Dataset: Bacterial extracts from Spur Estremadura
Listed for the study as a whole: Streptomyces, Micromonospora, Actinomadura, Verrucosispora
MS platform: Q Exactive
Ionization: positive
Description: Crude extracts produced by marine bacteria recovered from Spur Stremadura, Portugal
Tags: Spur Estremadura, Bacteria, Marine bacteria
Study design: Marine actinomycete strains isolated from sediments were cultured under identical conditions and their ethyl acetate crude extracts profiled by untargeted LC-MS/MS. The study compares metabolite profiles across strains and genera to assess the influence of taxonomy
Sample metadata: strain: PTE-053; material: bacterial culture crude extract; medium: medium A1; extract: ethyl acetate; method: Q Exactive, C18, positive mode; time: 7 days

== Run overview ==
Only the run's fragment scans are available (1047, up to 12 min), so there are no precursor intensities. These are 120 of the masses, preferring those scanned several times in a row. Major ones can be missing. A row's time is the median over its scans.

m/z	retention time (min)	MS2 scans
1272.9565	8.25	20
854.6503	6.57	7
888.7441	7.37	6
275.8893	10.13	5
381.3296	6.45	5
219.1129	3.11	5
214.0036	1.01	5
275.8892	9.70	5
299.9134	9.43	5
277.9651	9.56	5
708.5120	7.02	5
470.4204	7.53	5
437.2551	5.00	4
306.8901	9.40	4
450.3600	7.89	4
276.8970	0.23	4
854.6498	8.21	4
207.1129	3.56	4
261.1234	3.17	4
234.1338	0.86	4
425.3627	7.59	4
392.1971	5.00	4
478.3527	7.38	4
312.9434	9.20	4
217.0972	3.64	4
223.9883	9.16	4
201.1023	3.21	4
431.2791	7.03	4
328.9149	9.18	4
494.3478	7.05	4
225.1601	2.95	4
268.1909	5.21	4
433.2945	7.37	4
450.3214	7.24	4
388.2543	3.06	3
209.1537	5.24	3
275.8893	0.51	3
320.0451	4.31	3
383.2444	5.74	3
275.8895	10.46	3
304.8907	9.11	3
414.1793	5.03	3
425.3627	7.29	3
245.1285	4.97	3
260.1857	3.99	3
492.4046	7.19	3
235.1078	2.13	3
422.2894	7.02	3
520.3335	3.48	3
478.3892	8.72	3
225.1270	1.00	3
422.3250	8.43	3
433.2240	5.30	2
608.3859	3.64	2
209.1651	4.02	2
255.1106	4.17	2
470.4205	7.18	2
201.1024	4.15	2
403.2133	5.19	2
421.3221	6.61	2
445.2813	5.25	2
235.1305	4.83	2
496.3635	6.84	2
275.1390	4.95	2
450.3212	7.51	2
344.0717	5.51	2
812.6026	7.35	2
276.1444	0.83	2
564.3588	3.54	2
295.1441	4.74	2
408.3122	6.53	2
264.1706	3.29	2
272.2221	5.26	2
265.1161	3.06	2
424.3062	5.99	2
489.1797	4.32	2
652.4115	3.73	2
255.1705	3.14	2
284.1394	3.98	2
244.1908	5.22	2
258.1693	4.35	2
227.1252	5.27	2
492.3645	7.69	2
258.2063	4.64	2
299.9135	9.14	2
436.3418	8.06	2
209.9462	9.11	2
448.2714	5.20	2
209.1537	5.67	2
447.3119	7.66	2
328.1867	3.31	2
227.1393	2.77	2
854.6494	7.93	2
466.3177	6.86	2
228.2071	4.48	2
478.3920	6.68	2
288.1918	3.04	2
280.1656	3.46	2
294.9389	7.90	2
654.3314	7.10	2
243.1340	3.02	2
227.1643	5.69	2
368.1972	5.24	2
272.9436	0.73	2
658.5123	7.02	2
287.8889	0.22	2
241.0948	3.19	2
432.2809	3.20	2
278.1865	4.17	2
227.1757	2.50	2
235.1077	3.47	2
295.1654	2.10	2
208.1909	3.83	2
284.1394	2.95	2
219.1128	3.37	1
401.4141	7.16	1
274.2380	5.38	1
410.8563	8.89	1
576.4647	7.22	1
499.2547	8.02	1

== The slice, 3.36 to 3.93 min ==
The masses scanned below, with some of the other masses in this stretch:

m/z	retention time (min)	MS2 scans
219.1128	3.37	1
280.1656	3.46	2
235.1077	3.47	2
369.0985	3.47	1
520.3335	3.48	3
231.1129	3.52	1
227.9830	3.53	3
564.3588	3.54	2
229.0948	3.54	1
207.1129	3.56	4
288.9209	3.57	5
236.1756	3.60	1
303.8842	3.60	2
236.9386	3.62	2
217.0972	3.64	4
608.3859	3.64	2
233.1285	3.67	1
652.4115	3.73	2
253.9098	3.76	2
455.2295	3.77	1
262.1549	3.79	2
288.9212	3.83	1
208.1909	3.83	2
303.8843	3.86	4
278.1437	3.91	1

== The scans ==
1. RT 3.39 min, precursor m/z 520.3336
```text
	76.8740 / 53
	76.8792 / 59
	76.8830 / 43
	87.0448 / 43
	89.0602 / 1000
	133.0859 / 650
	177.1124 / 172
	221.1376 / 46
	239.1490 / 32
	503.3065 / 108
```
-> C22H46O12, seen as [M+NH4]+. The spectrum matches undecaethylene glycol, OCCOCCOCCOCCOCCOCCOCCOCCOCCOCCOCCO (MSI level 2).
Fragment ions:
  87.0448: C4H7O2+
  89.0602: C4H9O2+
  133.0859: C6H13O3+
  177.1124: C8H17O4+
  221.1376: C10H21O5+
  503.3065: C22H47O12+

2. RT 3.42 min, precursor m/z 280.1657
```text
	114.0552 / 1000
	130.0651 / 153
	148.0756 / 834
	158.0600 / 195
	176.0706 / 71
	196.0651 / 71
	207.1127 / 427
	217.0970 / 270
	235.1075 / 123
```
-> Tentative composition C14H22N3O3+. Another ion of the same compound would help confirm this.
Fragment ions:
  114.0552: C5H8NO2+
  130.0651: C9H8N+
  148.0756: C9H10NO+
  176.0706: C10H10NO2+
  207.1127: C11H15N2O2+
  217.0970: C12H13N2O2+
  235.1075: C12H15N2O3+

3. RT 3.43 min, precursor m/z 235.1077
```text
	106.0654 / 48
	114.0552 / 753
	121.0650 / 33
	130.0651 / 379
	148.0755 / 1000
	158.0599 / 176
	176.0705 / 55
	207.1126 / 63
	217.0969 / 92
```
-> Tentatively N-[3-(2-formamidophenyl)-3-oxopropyl]acetamide, CC(=O)NCCC(=O)c1ccccc1NC=O (C12H14N2O3, [M+H]+). Likely class: Organooxygen compounds.
Structure candidates for C12H14N2O3 [M+H]+, most likely first:
  N-[3-(2-formamidophenyl)-3-oxopropyl]acetamide, CC(=O)NCCC(=O)c1ccccc1NC=O, p=0.64
  something else, p=0.36
Fragment ions:
  106.0654: C7H8N+
  114.0552: C5H8NO2+
  130.0651: C9H8N+
  148.0755: C9H10NO+
  158.0599: C10H8NO+
  176.0705: C10H10NO2+
  207.1126: C11H15N2O2+
  217.0969: C12H13N2O2+

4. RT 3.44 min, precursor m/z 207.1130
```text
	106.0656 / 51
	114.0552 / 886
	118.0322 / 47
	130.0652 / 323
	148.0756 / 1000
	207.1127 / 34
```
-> Ion formula C11H15N2O2+; adduct and structure open.
Fragment ions:
  106.0656: C7H8N+
  114.0552: C5H8NO2+
  130.0652: C9H8N+
  148.0756: C9H10NO+
  207.1127: C11H15N2O2+ precursor

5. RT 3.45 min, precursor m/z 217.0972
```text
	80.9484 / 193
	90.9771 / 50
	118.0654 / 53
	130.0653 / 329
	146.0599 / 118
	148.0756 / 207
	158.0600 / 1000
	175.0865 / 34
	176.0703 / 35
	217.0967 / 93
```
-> Ion formula C12H13N2O2+; adduct and structure open.
Fragment ions:
  118.0654: C8H8N+
  130.0653: C9H8N+
  146.0599: C9H8NO+
  148.0756: C9H10NO+
  158.0600: C10H8NO+
  217.0967: C12H13N2O2+ precursor

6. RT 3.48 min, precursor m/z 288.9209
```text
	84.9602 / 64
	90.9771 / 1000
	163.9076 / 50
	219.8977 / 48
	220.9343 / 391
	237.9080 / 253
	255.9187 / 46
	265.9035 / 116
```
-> Likely inorganic or metal-containing ion.

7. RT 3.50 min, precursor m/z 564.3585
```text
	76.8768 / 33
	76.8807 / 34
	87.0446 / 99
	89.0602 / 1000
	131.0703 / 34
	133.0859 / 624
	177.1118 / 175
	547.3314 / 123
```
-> Level 3: C24H50O13 | [M+NH4]+ | dodecaethylene glycol or isomer | OCCOCCOCCOCCOCCOCCOCCOCCOCCOCCOCCOCCO. Compound class: Organooxygen compounds.
Fragment ions:
  87.0446: C4H7O2+
  89.0602: C4H9O2+
  131.0703: C6H11O3+
  133.0859: C6H13O3+
  177.1118: C8H17O4+
  547.3314: C24H51O13+

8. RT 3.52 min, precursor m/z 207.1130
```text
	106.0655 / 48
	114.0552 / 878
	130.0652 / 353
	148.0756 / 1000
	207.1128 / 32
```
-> Ion formula C11H15N2O2+; adduct and structure open.
Fragment ions:
  106.0655: C7H8N+
  114.0552: C5H8NO2+
  130.0652: C9H8N+
  148.0756: C9H10NO+
  207.1128: C11H15N2O2+ precursor

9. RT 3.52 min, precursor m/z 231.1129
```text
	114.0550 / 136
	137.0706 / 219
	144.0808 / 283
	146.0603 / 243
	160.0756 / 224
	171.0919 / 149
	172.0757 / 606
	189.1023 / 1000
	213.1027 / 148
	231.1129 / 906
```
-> Ion formula C13H15N2O2+; adduct and structure open.
Fragment ions:
  114.0550: C5H8NO2+
  137.0706: C7H9N2O+
  144.0808: C10H10N+
  146.0603: C9H8NO+
  160.0756: C10H10NO+
  171.0919: C11H11N2+
  172.0757: C11H10NO+
  189.1023: C11H13N2O+
  213.1027: C13H13N2O+
  231.1129: C13H15N2O2+ precursor

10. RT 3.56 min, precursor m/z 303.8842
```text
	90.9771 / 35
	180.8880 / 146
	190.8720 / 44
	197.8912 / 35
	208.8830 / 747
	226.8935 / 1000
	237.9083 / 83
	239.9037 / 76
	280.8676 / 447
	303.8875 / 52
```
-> Likely inorganic or metal-containing ion.

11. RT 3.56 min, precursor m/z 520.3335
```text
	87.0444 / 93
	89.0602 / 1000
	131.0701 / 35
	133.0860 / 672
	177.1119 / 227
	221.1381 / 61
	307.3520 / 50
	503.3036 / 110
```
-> undecaethylene glycol, C22H46O12, [M+NH4]+, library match (level 2). SMILES OCCOCCOCCOCCOCCOCCOCCOCCOCCOCCOCCO.
Fragment ions:
  87.0444: C4H7O2+
  89.0602: C4H9O2+
  131.0701: C6H11O3+
  133.0860: C6H13O3+
  177.1119: C8H17O4+
  221.1381: C10H21O5+

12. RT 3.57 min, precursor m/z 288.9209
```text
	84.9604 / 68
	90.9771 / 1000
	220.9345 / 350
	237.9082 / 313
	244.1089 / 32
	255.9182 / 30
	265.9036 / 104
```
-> Likely inorganic or metal-containing ion.

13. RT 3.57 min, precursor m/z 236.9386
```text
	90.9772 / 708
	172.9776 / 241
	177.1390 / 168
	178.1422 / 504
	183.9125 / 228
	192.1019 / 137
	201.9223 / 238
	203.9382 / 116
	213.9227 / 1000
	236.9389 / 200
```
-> Likely inorganic or metal-containing ion.

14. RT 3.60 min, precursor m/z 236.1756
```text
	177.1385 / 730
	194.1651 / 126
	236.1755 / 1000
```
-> Ion formula C13H22N3O+; adduct and structure open.
Fragment ions:
  177.1385: C11H17N2+
  194.1651: C11H20N3+
  236.1755: C13H22N3O+ precursor

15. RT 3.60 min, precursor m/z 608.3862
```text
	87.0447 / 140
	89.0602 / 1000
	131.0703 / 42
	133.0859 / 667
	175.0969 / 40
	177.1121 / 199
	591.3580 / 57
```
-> Formula C26H54O14, ion [M+NH4]+. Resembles HO-PEG13-OH (OCCOCCOCCOCCOCCOCCOCCOCCOCCOCCOCCOCCOCCO) but not peak for peak; possibly an isomer.
Fragment ions:
  87.0447: C4H7O2+
  89.0602: C4H9O2+
  133.0859: C6H13O3+
  177.1121: C8H17O4+

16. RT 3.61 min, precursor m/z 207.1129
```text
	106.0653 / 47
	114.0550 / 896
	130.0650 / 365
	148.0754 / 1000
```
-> Ion formula C11H15N2O2+; adduct and structure open.
Fragment ions:
  106.0653: C7H8N+
  114.0550: C5H8NO2+
  130.0650: C9H8N+
  148.0754: C9H10NO+

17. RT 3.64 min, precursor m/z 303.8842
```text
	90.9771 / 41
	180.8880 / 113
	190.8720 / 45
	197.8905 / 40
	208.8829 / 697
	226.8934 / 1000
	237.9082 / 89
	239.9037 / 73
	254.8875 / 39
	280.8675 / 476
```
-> Likely inorganic or metal-containing ion.

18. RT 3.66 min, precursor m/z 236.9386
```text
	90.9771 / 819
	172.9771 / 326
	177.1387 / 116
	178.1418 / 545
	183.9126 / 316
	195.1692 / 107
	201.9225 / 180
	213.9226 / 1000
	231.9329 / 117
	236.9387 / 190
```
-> Likely inorganic or metal-containing ion.

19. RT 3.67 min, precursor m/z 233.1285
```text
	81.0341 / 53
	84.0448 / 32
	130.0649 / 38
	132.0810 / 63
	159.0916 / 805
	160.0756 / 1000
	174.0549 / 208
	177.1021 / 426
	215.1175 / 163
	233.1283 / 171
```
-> Likely formula C13H16N2O2 ([M+H]+, ion C13H17N2O2+). Likely class: Indoles and derivatives.
Structure candidates for C13H16N2O2 [M+H]+, most likely first:
  C3:0 Serotonin, CCC(=O)NCCc1c[nH]c2ccc(O)cc12 (in silico), p=0.10
  something else, p=0.90
Fragment ions:
  81.0341: C5H5O+
  132.0810: C9H10N+
  159.0916: C10H11N2+
  160.0756: C10H10NO+
  174.0549: C10H8NO2+
  177.1021: C10H13N2O+
  215.1175: C13H15N2O+
  233.1283: C13H17N2O2+ precursor

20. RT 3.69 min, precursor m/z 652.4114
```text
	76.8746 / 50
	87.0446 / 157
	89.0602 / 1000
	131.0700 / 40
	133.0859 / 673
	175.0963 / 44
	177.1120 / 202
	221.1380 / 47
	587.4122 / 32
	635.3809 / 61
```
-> Level 3: C28H58O15 | [M+NH4]+ | HO-PEG14-OH or isomer | OCCOCCOCCOCCOCCOCCOCCOCCOCCOCCOCCOCCOCCOCCO.
Fragment ions:
  87.0446: C4H7O2+
  89.0602: C4H9O2+
  131.0700: C6H11O3+
  133.0859: C6H13O3+
  175.0963: C8H15O4+
  177.1120: C8H17O4+
  221.1380: C10H21O5+

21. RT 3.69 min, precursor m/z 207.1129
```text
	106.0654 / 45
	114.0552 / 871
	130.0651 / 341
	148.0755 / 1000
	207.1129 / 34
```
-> Ion formula C11H15N2O2+; adduct and structure open.
Fragment ions:
  106.0654: C7H8N+
  114.0552: C5H8NO2+
  130.0651: C9H8N+
  148.0755: C9H10NO+
  207.1129: C11H15N2O2+ precursor

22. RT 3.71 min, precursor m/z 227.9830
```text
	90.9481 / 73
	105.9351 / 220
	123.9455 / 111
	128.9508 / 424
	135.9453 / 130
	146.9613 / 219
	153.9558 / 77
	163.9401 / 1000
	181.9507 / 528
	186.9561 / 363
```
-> Likely inorganic or metal-containing ion.

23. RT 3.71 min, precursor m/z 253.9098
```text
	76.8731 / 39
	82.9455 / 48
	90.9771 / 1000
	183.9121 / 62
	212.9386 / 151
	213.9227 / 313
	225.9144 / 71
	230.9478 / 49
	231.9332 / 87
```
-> Likely inorganic or metal-containing ion.

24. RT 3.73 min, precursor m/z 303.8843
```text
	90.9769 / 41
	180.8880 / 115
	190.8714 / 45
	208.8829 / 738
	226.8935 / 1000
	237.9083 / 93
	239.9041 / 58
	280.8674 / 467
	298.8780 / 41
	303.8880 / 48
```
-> Likely inorganic or metal-containing ion.

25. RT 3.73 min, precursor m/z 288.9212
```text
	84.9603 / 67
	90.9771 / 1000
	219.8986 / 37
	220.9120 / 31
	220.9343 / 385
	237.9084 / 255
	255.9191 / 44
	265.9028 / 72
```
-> Likely inorganic or metal-containing ion.

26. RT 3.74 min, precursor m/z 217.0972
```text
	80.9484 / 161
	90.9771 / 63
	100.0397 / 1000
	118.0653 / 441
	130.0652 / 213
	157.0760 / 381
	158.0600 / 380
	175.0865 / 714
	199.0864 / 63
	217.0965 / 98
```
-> Ion formula C12H13N2O2+; adduct and structure open.
Fragment ions:
  100.0397: C4H6NO2+
  118.0653: C8H8N+
  130.0652: C9H8N+
  157.0760: C10H9N2+
  158.0600: C10H8NO+
  175.0865: C10H11N2O+
  199.0864: C12H11N2O+
  217.0965: C12H13N2O2+ precursor

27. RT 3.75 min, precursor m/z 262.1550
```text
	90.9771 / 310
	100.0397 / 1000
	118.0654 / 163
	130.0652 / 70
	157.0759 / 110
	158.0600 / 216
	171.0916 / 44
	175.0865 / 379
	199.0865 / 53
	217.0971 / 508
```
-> Tentative composition C14H20N3O2+. Another ion of the same compound would help confirm this.
Fragment ions:
  100.0397: C4H6NO2+
  118.0654: C8H8N+
  130.0652: C9H8N+
  157.0759: C10H9N2+
  158.0600: C10H8NO+
  171.0916: C11H11N2+
  175.0865: C10H11N2O+
  199.0865: C12H11N2O+
  217.0971: C12H13N2O2+

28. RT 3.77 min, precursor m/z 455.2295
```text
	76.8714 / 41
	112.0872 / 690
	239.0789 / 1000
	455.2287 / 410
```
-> Tentative composition C24H31N4O5+.
Fragment ions:
  112.0872: C5H10N3+
  455.2287: C24H31N4O5+ precursor

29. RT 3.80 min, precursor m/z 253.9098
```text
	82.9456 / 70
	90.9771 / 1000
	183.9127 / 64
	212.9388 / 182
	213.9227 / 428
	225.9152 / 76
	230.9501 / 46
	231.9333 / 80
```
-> Likely inorganic or metal-containing ion.

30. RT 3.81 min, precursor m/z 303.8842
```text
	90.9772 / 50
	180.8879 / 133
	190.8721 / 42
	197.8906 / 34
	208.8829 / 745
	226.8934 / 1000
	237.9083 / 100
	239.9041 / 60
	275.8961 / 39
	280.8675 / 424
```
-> Likely inorganic or metal-containing ion.

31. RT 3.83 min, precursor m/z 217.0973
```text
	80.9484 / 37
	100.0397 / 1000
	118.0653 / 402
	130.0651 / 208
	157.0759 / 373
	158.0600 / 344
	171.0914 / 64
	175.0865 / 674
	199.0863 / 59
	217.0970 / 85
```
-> Ion formula C12H13N2O2+; adduct and structure open. Likely class: Indoles and derivatives.
Fragment ions:
  100.0397: C4H6NO2+
  118.0653: C8H8N+
  130.0651: C9H8N+
  157.0759: C10H9N2+
  158.0600: C10H8NO+
  171.0914: C11H11N2+
  175.0865: C10H11N2O+
  199.0863: C12H11N2O+
  217.0970: C12H13N2O2+ precursor

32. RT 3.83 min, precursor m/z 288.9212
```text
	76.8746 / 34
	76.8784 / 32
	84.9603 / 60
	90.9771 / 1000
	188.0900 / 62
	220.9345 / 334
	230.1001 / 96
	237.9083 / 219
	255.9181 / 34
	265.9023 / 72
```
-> Likely inorganic or metal-containing ion.

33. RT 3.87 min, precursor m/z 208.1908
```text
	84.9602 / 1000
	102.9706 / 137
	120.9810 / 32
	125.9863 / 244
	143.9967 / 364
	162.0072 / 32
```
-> Tentative composition C10H26NO3+. This spectrum alone may not be enough to confirm it. Much of the strong signal is not assigned to this ion.

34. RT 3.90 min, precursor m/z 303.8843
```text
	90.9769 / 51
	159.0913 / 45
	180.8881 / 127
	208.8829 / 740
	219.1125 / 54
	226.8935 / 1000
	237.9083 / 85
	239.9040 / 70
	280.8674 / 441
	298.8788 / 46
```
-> Likely inorganic or metal-containing ion.

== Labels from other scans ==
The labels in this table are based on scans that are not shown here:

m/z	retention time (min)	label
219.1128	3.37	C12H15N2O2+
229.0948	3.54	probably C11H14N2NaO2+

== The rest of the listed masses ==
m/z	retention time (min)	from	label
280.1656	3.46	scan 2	tentatively C14H22N3O3+
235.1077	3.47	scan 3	tentatively N-[3-(2-formamidophenyl)-3-oxopropyl]acetamide, C12H14N2O3 [M+H]+
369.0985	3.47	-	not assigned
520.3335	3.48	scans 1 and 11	putatively undecaethylene glycol, C22H46O12 [M+NH4]+, usually a lab contaminant
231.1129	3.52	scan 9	C13H15N2O2+
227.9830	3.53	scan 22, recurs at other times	probably an inorganic or metal-containing ion (perhaps background, or a peak's tail)
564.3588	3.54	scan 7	tentatively dodecaethylene glycol or an isomer, C24H50O13 [M+NH4]+, usually a lab contaminant
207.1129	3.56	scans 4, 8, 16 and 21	C11H15N2O2+
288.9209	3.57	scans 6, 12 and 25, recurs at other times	probably an inorganic or metal-containing ion (perhaps background, or a peak's tail)
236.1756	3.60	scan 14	C13H22N3O+
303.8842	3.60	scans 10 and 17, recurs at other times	probably an inorganic or metal-containing ion (perhaps background, or a peak's tail)
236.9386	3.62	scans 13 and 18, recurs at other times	probably an inorganic or metal-containing ion (perhaps background, or a peak's tail)
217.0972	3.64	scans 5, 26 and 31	C12H13N2O2+
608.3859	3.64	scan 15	tentatively HO-PEG13-OH or an isomer, C26H54O14 [M+NH4]+, usually a lab contaminant
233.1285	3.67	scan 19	probably C13H16N2O2 [M+H]+
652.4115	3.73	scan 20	tentatively HO-PEG14-OH or an isomer, C28H58O15 [M+NH4]+, usually a lab contaminant
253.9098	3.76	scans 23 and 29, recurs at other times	probably an inorganic or metal-containing ion (perhaps background, or a peak's tail)
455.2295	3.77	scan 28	tentatively C24H31N4O5+
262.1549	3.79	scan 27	tentatively C14H20N3O2+
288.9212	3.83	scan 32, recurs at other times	probably an inorganic or metal-containing ion (perhaps background, or a peak's tail)
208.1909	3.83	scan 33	tentatively C10H26NO3+ (the spectrum may be mixed)
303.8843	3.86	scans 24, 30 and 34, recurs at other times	probably an inorganic or metal-containing ion (perhaps background, or a peak's tail)
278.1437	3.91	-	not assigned